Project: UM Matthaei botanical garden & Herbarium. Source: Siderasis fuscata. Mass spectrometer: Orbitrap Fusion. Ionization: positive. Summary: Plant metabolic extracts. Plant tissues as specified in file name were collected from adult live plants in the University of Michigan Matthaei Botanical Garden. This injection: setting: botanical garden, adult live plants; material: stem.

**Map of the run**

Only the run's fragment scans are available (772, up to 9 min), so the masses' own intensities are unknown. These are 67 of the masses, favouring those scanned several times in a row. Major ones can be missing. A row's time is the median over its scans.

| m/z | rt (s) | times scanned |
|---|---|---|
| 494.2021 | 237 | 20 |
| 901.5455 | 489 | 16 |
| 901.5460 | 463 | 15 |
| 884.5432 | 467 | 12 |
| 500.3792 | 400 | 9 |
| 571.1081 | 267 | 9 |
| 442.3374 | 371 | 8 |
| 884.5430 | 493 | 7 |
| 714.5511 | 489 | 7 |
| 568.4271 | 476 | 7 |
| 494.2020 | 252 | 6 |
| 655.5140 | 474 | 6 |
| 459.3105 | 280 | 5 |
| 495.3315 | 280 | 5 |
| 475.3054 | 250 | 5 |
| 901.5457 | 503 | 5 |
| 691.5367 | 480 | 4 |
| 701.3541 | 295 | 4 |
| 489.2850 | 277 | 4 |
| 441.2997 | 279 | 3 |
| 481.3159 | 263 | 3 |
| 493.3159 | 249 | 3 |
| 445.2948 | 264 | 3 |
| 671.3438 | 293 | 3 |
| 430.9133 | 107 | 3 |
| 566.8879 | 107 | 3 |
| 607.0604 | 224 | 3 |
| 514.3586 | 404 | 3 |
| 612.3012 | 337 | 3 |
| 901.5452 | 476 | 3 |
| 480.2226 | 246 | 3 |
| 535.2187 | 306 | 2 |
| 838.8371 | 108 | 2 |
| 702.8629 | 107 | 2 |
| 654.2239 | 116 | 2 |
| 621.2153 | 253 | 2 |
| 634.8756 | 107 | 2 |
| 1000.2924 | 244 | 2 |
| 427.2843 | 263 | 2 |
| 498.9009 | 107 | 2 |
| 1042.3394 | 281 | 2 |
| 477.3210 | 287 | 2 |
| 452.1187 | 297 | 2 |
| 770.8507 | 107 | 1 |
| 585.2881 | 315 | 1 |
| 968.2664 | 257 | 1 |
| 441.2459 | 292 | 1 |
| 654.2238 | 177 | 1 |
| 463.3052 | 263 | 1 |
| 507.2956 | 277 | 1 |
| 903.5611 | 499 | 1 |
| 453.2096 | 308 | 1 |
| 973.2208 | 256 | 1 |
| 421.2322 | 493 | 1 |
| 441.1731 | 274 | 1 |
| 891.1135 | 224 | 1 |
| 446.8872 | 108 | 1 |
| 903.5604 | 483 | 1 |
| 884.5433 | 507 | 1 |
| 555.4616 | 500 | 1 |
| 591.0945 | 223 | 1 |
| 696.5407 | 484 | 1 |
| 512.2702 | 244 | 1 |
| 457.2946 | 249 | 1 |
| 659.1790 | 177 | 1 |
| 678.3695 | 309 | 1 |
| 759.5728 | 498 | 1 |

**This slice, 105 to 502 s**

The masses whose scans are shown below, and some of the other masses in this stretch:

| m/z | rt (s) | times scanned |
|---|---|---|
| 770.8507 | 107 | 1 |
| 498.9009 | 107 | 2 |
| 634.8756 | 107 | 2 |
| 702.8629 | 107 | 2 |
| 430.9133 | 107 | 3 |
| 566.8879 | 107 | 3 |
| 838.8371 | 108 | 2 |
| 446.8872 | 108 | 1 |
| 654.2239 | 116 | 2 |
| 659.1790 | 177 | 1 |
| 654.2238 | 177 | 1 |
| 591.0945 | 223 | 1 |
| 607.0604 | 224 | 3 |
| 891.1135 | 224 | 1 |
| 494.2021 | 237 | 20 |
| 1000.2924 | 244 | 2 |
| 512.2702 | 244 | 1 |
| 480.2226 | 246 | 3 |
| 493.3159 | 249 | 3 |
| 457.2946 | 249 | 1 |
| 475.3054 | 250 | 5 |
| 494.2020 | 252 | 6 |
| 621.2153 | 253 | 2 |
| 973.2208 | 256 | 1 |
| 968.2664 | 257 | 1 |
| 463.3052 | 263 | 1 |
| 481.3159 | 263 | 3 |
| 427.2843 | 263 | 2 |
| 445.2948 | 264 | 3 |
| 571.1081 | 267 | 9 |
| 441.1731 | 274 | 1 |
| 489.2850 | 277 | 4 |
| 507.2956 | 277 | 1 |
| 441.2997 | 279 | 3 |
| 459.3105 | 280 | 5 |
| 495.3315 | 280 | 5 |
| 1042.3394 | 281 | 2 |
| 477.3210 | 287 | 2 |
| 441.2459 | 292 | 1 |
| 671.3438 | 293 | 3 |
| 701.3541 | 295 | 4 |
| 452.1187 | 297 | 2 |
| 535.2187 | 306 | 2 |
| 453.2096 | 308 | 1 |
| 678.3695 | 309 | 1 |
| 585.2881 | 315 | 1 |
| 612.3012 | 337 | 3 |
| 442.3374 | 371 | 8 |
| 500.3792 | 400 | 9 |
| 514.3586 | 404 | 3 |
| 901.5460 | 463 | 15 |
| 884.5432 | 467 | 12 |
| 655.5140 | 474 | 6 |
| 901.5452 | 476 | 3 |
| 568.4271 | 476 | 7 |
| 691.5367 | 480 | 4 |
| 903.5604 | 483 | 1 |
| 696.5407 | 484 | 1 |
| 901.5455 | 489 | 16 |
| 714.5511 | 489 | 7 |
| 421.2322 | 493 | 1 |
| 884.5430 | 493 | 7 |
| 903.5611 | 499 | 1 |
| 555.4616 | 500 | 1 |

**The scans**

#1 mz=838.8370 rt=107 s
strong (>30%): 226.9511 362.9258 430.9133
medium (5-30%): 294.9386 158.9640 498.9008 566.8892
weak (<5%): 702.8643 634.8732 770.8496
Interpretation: Likely salt cluster ion. (p = 0.89)

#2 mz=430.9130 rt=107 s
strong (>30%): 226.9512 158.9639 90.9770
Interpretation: Likely salt cluster ion. (p = 0.80)

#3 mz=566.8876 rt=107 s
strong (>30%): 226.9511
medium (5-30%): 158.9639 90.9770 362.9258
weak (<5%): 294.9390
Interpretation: Likely salt cluster ion. (p = 0.80)

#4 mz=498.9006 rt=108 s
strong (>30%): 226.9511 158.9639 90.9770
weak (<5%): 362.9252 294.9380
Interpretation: Likely salt cluster ion. (p = 0.96)

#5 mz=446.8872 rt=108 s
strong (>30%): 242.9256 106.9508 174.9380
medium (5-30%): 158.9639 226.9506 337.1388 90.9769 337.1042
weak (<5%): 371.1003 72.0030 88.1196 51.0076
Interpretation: Likely inorganic or metal-containing ion. (p = 0.80)

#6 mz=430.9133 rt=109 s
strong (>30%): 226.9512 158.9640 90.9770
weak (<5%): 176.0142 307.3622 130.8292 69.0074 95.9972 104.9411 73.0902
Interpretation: Likely salt cluster ion. (p = 0.84)

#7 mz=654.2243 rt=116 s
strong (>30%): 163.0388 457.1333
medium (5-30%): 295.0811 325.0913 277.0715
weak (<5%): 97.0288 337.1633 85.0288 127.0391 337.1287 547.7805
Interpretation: Likely formula C26H36O18 ([M+NH4]+, ion C26H40NO18+). (p = 0.98).
Peak assignments:
  457.1333 = C20H25O12+
  325.0913 = C15H17O8+
  295.0811 = C14H15O7+
  277.0715 = C14H13O6+
  163.0388 = C9H7O3+

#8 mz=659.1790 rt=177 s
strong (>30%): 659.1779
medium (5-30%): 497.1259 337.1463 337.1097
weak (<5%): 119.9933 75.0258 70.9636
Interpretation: Best ion formula, uncertain: C26H36NaO18+. (p = 0.74).
Peak assignments:
  659.1779 = precursor
  497.1259 = C20H26NaO13+
  337.1463 = C12H26NaO9+
  337.1097 = C11H22NaO10+

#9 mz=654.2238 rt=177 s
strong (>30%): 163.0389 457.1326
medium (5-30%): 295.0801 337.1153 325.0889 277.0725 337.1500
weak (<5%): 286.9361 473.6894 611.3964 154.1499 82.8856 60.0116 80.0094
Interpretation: Likely formula C26H36O18 ([M+NH4]+, ion C26H40NO18+). (p = 0.96).
Peak assignments:
  457.1326 = C20H25O12+
  337.1500 = C14H25O9+
  295.0801 = C14H15O7+
  163.0389 = C9H7O3+

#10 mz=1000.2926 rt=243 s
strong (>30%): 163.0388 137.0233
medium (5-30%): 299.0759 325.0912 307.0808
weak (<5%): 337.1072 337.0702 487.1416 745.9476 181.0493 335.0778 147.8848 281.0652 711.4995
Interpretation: Best ion formula, uncertain: C43H54NO26+. (p = 0.65).
Peak assignments:
  337.1072 = C20H17O5+
  337.0702 = C19H13O6+
  325.0912 = C15H17O8+
  307.0808 = C15H15O7+
  299.0759 = C13H15O8+
  163.0388 = C9H7O3+
  137.0233 = C7H5O3+

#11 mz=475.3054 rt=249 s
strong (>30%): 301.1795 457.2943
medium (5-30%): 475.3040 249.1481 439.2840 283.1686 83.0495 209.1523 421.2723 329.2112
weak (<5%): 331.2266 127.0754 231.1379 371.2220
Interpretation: Composition C28H43O6+; not identified further. (p = 1.00). Likely class: Steroids and steroid derivatives.
Peak assignments:
  475.3040 = precursor
  457.2943 = C28H41O5+
  439.2840 = C28H39O4+
  421.2723 = C28H37O3+
  371.2220 = C23H31O4+
  331.2266 = C21H31O3+
  329.2112 = C21H29O3+
  301.1795 = C19H25O3+
  283.1686 = C19H23O2+
  249.1481 = C15H21O3+
  231.1379 = C15H19O2+
  127.0754 = C7H11O2+
  83.0495 = C5H7O+

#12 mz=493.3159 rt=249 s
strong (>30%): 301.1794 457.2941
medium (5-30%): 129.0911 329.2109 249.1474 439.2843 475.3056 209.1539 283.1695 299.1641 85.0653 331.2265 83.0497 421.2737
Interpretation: Composition C28H45O7+; not identified further. (p = 1.00). Likely class: Steroids and steroid derivatives.
Peak assignments:
  475.3056 = C28H43O6+
  457.2941 = C28H41O5+
  439.2843 = C28H39O4+
  421.2737 = C28H37O3+
  331.2265 = C21H31O3+
  329.2109 = C21H29O3+
  301.1794 = C19H25O3+
  209.1539 = C13H21O2+
  129.0911 = C7H13O2+
  85.0653 = C5H9O+
  83.0497 = C5H7O+

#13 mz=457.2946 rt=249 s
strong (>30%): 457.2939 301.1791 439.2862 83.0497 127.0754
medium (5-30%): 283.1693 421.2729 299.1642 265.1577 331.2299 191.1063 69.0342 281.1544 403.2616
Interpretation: Composition C28H41O5+; not identified further. (p = 0.99). Likely class: Steroids and steroid derivatives.
Peak assignments:
  457.2939 = precursor
  439.2862 = C28H39O4+
  421.2729 = C28H37O3+
  403.2616 = C28H35O2+
  301.1791 = C19H25O3+
  299.1642 = C19H23O3+
  283.1693 = C19H23O2+
  281.1544 = C19H21O2+
  265.1577 = C19H21O+
  191.1063 = C12H15O2+
  127.0754 = C7H11O2+
  83.0497 = C5H7O+
  69.0342 = C4H5O+

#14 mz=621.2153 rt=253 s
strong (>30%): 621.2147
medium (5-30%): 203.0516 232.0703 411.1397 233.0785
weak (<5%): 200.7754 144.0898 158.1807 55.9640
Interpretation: Composition C28H38NaO14+; not identified further. This scan alone may not settle the call.

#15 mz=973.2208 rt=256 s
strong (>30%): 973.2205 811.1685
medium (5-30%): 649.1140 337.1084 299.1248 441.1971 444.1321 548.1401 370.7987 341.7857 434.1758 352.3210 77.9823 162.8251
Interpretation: Best ion formula, uncertain: C42H46NaO25+. (p = 0.55).
Peak assignments:
  973.2205 = precursor
  811.1685 = C36H36NaO20+
  649.1140 = C30H26NaO15+
  548.1401 = C22H28O16+•
  444.1321 = C28H21NaO4+•
  441.1971 = C18H33O12+
  337.1084 = C20H17O5+
  299.1248 = C16H20NaO4+
Structure candidates for C42H46O25 [M+Na]+, most likely first:
  Quercetin 3-(2-caffeoylsophoroside) 7-glucoside, O=C(C=Cc1ccc(O)c(O)c1)OC1C(OC2C(Oc3c(-c4ccc(O)c(O)c4)oc4cc(OC5OC(CO)C(O)C(O)C5O)cc(O)c4c3=O)OC(CO)C(O)C2O)OC(CO)C(O)C1O 0.10
  not listed 0.90

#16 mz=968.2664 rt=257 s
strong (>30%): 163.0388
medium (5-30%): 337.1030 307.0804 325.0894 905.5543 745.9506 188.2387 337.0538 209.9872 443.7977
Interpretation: Best ion formula, uncertain: C42H50NO25+. (p = 0.78). Likely class: Flavonoids.
Peak assignments:
  307.0804 = C15H15O7+
  209.9872 = C4H4NO9+
  163.0388 = C9H7O3+
Structure candidates for C42H46O25 [M+NH4]+, most likely first:
  Quercetin 3-(2-caffeoylsophoroside) 7-glucoside, O=C(C=Cc1ccc(O)c(O)c1)OC1C(OC2C(Oc3c(-c4ccc(O)c(O)c4)oc4cc(OC5OC(CO)C(O)C(O)C5O)cc(O)c4c3=O)OC(CO)C(O)C2O)OC(CO)C(O)C1O 0.07
  CC1OC(Oc2c(-c3cc(O)c(O)c(O)c3)oc3cc(O)cc(O)c3c2=O)C(OC2OC(COC(=O)C=Cc3ccc(O)c(O)c3)C(O)C(O)C2OC2OC(CO)C(O)C(O)C2O)C(O)C1O 0.05
  not listed 0.88

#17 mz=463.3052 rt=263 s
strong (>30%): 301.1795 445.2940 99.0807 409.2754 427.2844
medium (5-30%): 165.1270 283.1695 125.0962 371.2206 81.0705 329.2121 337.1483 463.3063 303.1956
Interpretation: Neutral formula C27H44O7 ([M+H-H2O]+); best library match Ecdysterone, SMILES C1CC2(O)C3=CC(=O)C4CC(O)C(O)CC4(C)C3CCC2(C)C1C(C)(O)C(O)CCC(C)(C)O. No standard was run, so an isomer is possible. Class: Steroids and steroid derivatives.
Peak assignments:
  463.3063 = precursor
  445.2940 = C27H41O5+
  427.2844 = C27H39O4+
  409.2754 = C27H37O3+
  329.2121 = C21H29O3+
  303.1956 = C19H27O3+
  301.1795 = C19H25O3+
  165.1270 = C11H17O+
  125.0962 = C8H13O+
  99.0807 = C6H11O+
  81.0705 = C6H9+

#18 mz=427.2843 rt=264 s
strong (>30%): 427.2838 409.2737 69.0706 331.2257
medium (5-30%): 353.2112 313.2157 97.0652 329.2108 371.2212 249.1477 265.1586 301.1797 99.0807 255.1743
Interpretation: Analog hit: Ecdysterone | CC(C)(O)CCC(O)C(C)(O)C1CCC2(O)C3=C(CCC12C)C1(C)CC(O)C(O)CC1C(=O)C3 | [M+H-2H2O]+ | delta -18.0106 | -H2O. Ion formula C27H39O4+. The scaffold is a hypothesis.
Peak assignments:
  427.2838 = precursor
  409.2737 = C27H37O3+
  371.2212 = C23H31O4+
  353.2112 = C23H29O3+
  331.2257 = C21H31O3+
  329.2108 = C21H29O3+
  313.2157 = C21H29O2+
  301.1797 = C19H25O3+
  265.1586 = C19H21O+
  249.1477 = C15H21O3+
  99.0807 = C6H11O+
  97.0652 = C6H9O+
  69.0706 = C5H9+

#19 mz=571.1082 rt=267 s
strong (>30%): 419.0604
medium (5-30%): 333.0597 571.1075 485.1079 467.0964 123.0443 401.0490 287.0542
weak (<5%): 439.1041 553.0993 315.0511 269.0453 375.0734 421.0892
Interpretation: The ion is best explained as C27H23O14+.
Peak assignments:
  571.1075 = precursor
  553.0993 = C27H21O13+
  485.1079 = C24H21O11+
  467.0964 = C24H19O10+
  439.1041 = C23H19O9+
  419.0604 = C19H15O11+
  401.0490 = C19H13O10+
  333.0597 = C16H13O8+
  315.0511 = C16H11O7+
  287.0542 = C15H11O6+
  269.0453 = C15H9O5+
  123.0443 = C7H7O2+

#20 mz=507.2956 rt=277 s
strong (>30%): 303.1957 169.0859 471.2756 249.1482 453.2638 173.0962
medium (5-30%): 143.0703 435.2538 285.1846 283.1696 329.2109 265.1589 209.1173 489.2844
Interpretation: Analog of Cyasterone (CC1OC(=O)C(C)C1CC(O)C(C)(O)C1CCC2(O)C3=CC(=O)C4CC(O)C(O)CC4(C)C3CCC12C); mass difference -14.0157, -CH2. Formula C28H42O8, [M+H]+. The scaffold is a hypothesis.
Peak assignments:
  489.2844 = C28H41O7+
  471.2756 = C28H39O6+
  453.2638 = C28H37O5+
  435.2538 = C28H35O4+
  329.2109 = C21H29O3+
  303.1957 = C19H27O3+
  285.1846 = C19H25O2+
  283.1696 = C19H23O2+
  265.1589 = C19H21O+
  249.1482 = C15H21O3+
  209.1173 = C12H17O3+
  173.0962 = C12H13O+
  169.0859 = C9H13O3+
  143.0703 = C7H11O3+

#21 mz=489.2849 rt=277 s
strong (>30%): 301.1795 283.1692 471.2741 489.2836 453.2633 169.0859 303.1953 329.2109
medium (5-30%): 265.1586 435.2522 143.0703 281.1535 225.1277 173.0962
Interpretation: Appears at about the same time as scan 20, and together they fit one molecule, C28H42O8, as [M+H]+ there and [M+H-H2O]+ here. The ion is then C28H41O7+.
Peak assignments:
  489.2836 = precursor
  471.2741 = C28H39O6+
  453.2633 = C28H37O5+
  435.2522 = C28H35O4+
  329.2109 = C21H29O3+
  303.1953 = C19H27O3+
  301.1795 = C19H25O3+
  283.1692 = C19H23O2+
  281.1535 = C19H21O2+
  265.1586 = C19H21O+
  225.1277 = C16H17O+
  173.0962 = C12H13O+
  169.0859 = C9H13O3+
  143.0703 = C7H11O3+

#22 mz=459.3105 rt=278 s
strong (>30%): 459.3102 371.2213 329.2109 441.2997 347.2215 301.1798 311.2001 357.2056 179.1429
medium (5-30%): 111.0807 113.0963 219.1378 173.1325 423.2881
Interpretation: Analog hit: Ecdysterone | CC(C)(O)CCC(O)C(C)(O)C1CCC2(O)C3=CC(=O)C4CC(O)C(O)CC4(C)C3CCC12C | [M+H-2H2O]+ | delta +14.0157 | +CH2. That gives C28H43O5+. The formula is firmer than the structure.
Peak assignments:
  459.3102 = precursor
  441.2997 = C28H41O4+
  423.2881 = C28H39O3+
  371.2213 = C23H31O4+
  357.2056 = C22H29O4+
  347.2215 = C21H31O4+
  329.2109 = C21H29O3+
  311.2001 = C21H27O2+
  301.1798 = C19H25O3+
  179.1429 = C12H19O+
  113.0963 = C7H13O+
  111.0807 = C7H11O+

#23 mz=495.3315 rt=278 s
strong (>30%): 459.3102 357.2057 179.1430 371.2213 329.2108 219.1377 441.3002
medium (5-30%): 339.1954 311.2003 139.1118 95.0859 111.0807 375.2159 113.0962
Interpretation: [M+H]+ of C28H46O7; best candidate, uncertain: CC(CC(O)C(C)(O)C1CCC2(O)C3=C(CCC12C)C1(C)CC(O)C(O)CC1C(=O)C3)C(C)(C)O. (p = 0.57). Likely class: Steroids and steroid derivatives.
Peak assignments:
  459.3102 = C28H43O5+
  441.3002 = C28H41O4+
  219.1377 = C14H19O2+
  179.1430 = C12H19O+
  139.1118 = C9H15O+
  113.0962 = C7H13O+
  111.0807 = C7H11O+
  95.0859 = C7H11+
Structure candidates for C28H46O7 [M+H]+, most likely first:
  CC(CC(O)C(C)(O)C1CCC2(O)C3=C(CCC12C)C1(C)CC(O)C(O)CC1C(=O)C3)C(C)(C)O 0.57
  Panuosterone, CC(C)C(C)(O)CC(O)C(C)(O)C1CCC2(O)C3=CC(=O)C4CC(O)C(O)CC4(C)C3CCC12C 0.20
  makisterone B, CC(CO)C(C)CC(O)C(C)(O)C1CCC2(O)C3=CC(=O)C4CC(O)C(O)CC4(C)C3CCC12C 0.09
  CC(CO)CC(C)C(O)C(C)(O)C1CCC2(O)C3=CC(=O)C4CC(O)C(O)CC4(C)C3CCC12C 0.04
  not listed 0.10

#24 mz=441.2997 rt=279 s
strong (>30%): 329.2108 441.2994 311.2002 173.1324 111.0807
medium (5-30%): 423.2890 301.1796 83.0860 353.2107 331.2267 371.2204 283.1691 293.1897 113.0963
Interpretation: Composition C28H41O4+; not identified further. (p = 0.97).
Peak assignments:
  441.2994 = precursor
  423.2890 = C28H39O3+
  371.2204 = C23H31O4+
  353.2107 = C23H29O3+
  331.2267 = C21H31O3+
  329.2108 = C21H29O3+
  311.2002 = C21H27O2+
  301.1796 = C19H25O3+
  293.1897 = C21H25O+
  283.1691 = C19H23O2+
  173.1324 = C13H17+
  113.0963 = C7H13O+
  111.0807 = C7H11O+
  83.0860 = C6H11+

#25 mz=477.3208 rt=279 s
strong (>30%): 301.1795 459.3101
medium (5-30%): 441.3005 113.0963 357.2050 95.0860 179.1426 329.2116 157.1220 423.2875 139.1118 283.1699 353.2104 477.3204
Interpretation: Composition C28H45O6+; not identified further. (p = 1.00). Likely class: Steroids and steroid derivatives.
Peak assignments:
  477.3204 = precursor
  459.3101 = C28H43O5+
  441.3005 = C28H41O4+
  329.2116 = C21H29O3+
  301.1795 = C19H25O3+
  179.1426 = C12H19O+
  157.1220 = C9H17O2+
  139.1118 = C9H15O+
  113.0963 = C7H13O+
  95.0860 = C7H11+

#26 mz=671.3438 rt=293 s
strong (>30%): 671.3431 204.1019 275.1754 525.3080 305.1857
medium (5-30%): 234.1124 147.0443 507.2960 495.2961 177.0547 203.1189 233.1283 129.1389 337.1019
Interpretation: Likely formula C38H46N4O7 ([M+H]+, ion C38H47N4O7+). (p = 0.96). Likely class: Cinnamic acids and derivatives.
Peak assignments:
  671.3431 = precursor
  525.3080 = C29H41N4O5+
  507.2960 = C29H39N4O4+
  495.2961 = C28H39N4O4+
  305.1857 = C17H25N2O3+
  275.1754 = C16H23N2O2+
  234.1124 = C13H16NO3+
  233.1283 = C13H17N2O2+
  204.1019 = C12H14NO2+
  203.1189 = C12H15N2O+
  177.0547 = C10H9O3+
  147.0443 = C9H7O2+
  129.1389 = C7H17N2+
Structure candidates for C38H46N4O7 [M+H]+, most likely first:
  COc1cc(C=CC(=O)NCCCN(CCCCNCCCNC(=O)C=Cc2ccc(O)cc2)C(=O)C=Cc2ccc(O)cc2)ccc1O (in silico) 0.09
  COc1cc(C=CC(=O)N(CCCCNCCCNC(=O)C=Cc2ccc(O)cc2)CCCNC(=O)C=Cc2ccc(O)cc2)ccc1O (in silico) 0.06
  not listed 0.85

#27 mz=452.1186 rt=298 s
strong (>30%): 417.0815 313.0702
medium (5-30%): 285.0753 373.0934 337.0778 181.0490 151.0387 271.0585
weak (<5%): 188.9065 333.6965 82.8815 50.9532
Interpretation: Likely formula C20H18O11 ([M+NH4]+, ion C20H22NO11+). (p = 0.96).
Peak assignments:
  417.0815 = C20H17O10+
  373.0934 = C19H17O8+
  337.0778 = C12H17O11+
  313.0702 = C17H13O6+
  285.0753 = C16H13O5+
  181.0490 = C9H9O4+
  151.0387 = C8H7O3+

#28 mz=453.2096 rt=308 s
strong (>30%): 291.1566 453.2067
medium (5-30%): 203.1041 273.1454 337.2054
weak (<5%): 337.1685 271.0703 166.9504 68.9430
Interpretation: Best ion formula, uncertain: C21H34NaO9+. (p = 0.64).
Peak assignments:
  453.2067 = precursor
  291.1566 = C15H24NaO4+
  273.1454 = C15H22NaO3+
  203.1041 = C11H16NaO2+

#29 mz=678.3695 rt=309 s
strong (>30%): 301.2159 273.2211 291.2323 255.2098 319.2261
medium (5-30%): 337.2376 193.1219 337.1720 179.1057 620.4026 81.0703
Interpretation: Likely formula C32H52O14 ([M+NH4]+, ion C32H56NO14+). (p = 0.87). Likely class: Prenol lipids.
Peak assignments:
  337.2376 = C20H33O4+
  319.2261 = C20H31O3+
  301.2159 = C20H29O2+
  291.2323 = C19H31O2+
  273.2211 = C19H29O+
  255.2098 = C19H27+
  193.1219 = C12H17O2+
  81.0703 = C6H9+

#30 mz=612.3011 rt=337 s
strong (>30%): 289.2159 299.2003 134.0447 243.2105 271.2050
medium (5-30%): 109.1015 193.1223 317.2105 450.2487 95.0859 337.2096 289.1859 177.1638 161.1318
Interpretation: Likely formula C30H45NO12 ([M+H]+, ion C30H46NO12+). (p = 0.84). Likely class: Prenol lipids.
Peak assignments:
  450.2487 = C24H36NO7+
  317.2105 = C20H29O3+
  299.2003 = C20H27O2+
  289.2159 = C19H29O2+
  271.2050 = C19H27O+
  243.2105 = C18H27+
  193.1223 = C12H17O2+
  177.1638 = C13H21+
  161.1318 = C12H17+
  134.0447 = C4H8NO4+
  109.1015 = C8H13+
  95.0859 = C7H11+

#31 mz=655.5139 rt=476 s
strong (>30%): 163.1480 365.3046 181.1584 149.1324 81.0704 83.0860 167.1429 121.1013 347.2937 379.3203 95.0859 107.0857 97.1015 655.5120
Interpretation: Likely formula C38H70O8 ([M+H]+, ion C38H71O8+). (p = 0.77).
Peak assignments:
  655.5120 = precursor
  379.3203 = C24H43O3+
  365.3046 = C23H41O3+
  347.2937 = C23H39O2+
  181.1584 = C12H21O+
  167.1429 = C11H19O+
  163.1480 = C12H19+
  149.1324 = C11H17+
  121.1013 = C9H13+
  107.0857 = C8H11+
  97.1015 = C7H13+
  95.0859 = C7H11+
  83.0860 = C6H11+
  81.0704 = C6H9+

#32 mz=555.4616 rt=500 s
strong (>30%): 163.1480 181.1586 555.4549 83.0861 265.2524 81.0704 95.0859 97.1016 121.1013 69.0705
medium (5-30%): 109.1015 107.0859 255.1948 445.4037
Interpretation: Likely formula C33H62O6 ([M+H]+, ion C33H63O6+). (p = 0.83).
Peak assignments:
  445.4037 = C30H53O2+
  265.2524 = C18H33O+
  255.1948 = C15H27O3+
  181.1586 = C12H21O+
  163.1480 = C12H19+
  121.1013 = C9H13+
  109.1015 = C8H13+
  107.0859 = C8H11+
  97.1016 = C7H13+
  95.0859 = C7H11+
  83.0861 = C6H11+
  81.0704 = C6H9+
  69.0705 = C5H9+
Structure candidates for C33H62O6 [M+H]+, most likely first:
  CCCCCCCCC=CCCCCCCCC(=O)OCCCCCCCCCCCC(=O)OCC(O)CO (in silico) 0.14
  not listed 0.86

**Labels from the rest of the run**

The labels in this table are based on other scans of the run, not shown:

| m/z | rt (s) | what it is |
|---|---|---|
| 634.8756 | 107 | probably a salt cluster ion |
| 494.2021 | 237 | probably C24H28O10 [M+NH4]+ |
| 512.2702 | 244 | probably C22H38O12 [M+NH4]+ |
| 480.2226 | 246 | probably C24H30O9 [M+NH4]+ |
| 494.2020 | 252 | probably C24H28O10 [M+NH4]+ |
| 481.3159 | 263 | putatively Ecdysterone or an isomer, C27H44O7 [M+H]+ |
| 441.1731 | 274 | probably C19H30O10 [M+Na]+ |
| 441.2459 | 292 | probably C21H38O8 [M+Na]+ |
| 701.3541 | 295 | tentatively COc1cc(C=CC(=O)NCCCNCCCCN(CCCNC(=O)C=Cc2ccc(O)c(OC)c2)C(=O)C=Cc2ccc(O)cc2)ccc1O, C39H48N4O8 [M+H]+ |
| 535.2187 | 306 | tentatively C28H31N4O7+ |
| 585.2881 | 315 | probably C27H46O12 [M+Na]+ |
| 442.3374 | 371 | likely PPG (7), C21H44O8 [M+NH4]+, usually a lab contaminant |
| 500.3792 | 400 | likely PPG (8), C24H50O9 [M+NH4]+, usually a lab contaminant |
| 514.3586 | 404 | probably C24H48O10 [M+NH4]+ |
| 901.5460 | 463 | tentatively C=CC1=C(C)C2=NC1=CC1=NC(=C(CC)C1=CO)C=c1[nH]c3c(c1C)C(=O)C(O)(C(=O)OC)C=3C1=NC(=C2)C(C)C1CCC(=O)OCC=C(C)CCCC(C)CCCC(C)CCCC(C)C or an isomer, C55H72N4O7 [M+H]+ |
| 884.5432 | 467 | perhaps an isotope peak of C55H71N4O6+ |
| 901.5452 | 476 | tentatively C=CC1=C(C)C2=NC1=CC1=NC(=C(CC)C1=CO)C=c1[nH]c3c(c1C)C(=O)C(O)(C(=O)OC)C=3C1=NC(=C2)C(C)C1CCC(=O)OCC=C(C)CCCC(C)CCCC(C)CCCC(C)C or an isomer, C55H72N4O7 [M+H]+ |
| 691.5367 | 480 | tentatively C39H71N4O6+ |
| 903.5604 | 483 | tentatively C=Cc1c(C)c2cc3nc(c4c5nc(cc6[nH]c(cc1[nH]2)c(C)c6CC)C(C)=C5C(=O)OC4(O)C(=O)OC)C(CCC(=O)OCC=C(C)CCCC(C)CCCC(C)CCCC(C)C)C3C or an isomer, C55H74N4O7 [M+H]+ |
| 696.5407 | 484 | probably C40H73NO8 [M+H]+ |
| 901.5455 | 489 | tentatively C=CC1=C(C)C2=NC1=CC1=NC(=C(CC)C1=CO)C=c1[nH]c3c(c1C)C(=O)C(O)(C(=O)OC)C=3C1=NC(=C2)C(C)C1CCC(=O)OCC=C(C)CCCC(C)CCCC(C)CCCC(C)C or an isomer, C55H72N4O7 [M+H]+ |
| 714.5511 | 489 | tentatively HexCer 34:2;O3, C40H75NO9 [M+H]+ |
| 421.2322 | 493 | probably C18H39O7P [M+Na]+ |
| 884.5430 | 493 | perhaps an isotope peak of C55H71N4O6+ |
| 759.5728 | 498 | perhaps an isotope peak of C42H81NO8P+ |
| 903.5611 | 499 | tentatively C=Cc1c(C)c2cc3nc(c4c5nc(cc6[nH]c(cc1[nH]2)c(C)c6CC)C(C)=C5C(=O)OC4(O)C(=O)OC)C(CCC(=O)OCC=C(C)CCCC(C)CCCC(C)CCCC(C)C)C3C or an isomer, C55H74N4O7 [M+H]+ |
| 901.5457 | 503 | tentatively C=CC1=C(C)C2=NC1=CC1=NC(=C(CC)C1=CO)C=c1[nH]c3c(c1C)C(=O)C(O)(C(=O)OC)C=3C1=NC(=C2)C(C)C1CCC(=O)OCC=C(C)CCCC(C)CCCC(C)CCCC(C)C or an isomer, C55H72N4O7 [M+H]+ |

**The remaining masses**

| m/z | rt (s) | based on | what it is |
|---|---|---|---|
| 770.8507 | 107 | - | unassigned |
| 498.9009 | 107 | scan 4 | probably a salt cluster ion |
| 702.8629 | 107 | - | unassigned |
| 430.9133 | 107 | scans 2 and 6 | probably a salt cluster ion |
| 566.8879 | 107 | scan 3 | probably a salt cluster ion |
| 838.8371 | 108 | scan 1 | probably a salt cluster ion |
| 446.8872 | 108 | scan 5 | probably an inorganic or metal-containing ion |
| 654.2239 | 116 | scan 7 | probably C26H36O18 [M+NH4]+ |
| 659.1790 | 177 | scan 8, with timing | probably [M+Na]+ of the molecule that gives 654.2238 (C26H36O18) |
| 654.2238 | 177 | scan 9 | probably C26H36O18 [M+NH4]+ |
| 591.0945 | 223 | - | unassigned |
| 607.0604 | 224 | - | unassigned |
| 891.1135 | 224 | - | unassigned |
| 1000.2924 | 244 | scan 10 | tentatively C43H54NO26+ |
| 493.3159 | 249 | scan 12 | C28H45O7+ |
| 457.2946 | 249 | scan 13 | C28H41O5+ |
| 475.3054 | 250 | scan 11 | C28H43O6+ |
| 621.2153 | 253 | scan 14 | probably C28H38NaO14+ |
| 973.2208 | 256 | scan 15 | tentatively C42H46NaO25+ |
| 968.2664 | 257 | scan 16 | tentatively C42H50NO25+ |
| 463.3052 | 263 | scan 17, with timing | probably [M+H-H2O]+ of the molecule that gives 481.3159 (putatively Ecdysterone or an isomer) |
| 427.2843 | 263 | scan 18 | C27H39O4+ |
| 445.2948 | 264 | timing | probably [M+H-2H2O]+ of the molecule that gives 481.3159 (putatively Ecdysterone or an isomer) |
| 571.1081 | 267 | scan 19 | C27H23O14+ |
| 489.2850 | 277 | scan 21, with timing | probably [M+H-H2O]+ of the molecule that gives 507.2956 (C28H42O8) |
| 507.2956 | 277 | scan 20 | probably C28H42O8 [M+H]+ |
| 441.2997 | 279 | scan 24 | C28H41O4+ |
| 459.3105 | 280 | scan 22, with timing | probably [M+H-2H2O]+ of the molecule that gives 495.3315 (C28H46O7) |
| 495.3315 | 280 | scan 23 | tentatively CC(CC(O)C(C)(O)C1CCC2(O)C3=C(CCC12C)C1(C)CC(O)C(O)CC1C(=O)C3)C(C)(C)O, C28H46O7 [M+H]+ |
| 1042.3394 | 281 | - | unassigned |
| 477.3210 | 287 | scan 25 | C28H45O6+ |
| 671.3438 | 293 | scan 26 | probably C38H46N4O7 [M+H]+ |
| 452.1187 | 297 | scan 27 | probably C20H18O11 [M+NH4]+ |
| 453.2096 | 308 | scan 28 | tentatively C21H34NaO9+ |
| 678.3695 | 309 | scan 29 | probably C32H52O14 [M+NH4]+ |
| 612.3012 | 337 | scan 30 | probably C30H45NO12 [M+H]+ |
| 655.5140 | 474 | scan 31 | probably C38H70O8 [M+H]+ |
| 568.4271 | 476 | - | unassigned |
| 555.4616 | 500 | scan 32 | probably C33H62O6 [M+H]+ |
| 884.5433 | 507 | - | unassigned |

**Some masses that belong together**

- At 177 s, 2 masses probably come from one molecule, C26H36O18: 654.2238 [M+NH4]+ and 659.1790 [M+Na]+.
- At 263 s, 3 masses probably come from one molecule, putatively Ecdysterone or an isomer (C27H44O7): 481.3159 [M+H]+, 463.3052 [M+H-H2O]+ and 445.2948 [M+H-2H2O]+.
- At 277 s, 2 masses probably come from one molecule, C28H42O8: 507.2956 [M+H]+ and 489.2850 [M+H-H2O]+.
- At 280 s, 2 masses probably come from one molecule, tentatively CC(CC(O)C(C)(O)C1CCC2(O)C3=C(CCC12C)C1(C)CC(O)C(O)CC1C(=O)C3)C(C)(C)O (C28H46O7): 495.3315 [M+H]+ and 459.3105 [M+H-2H2O]+.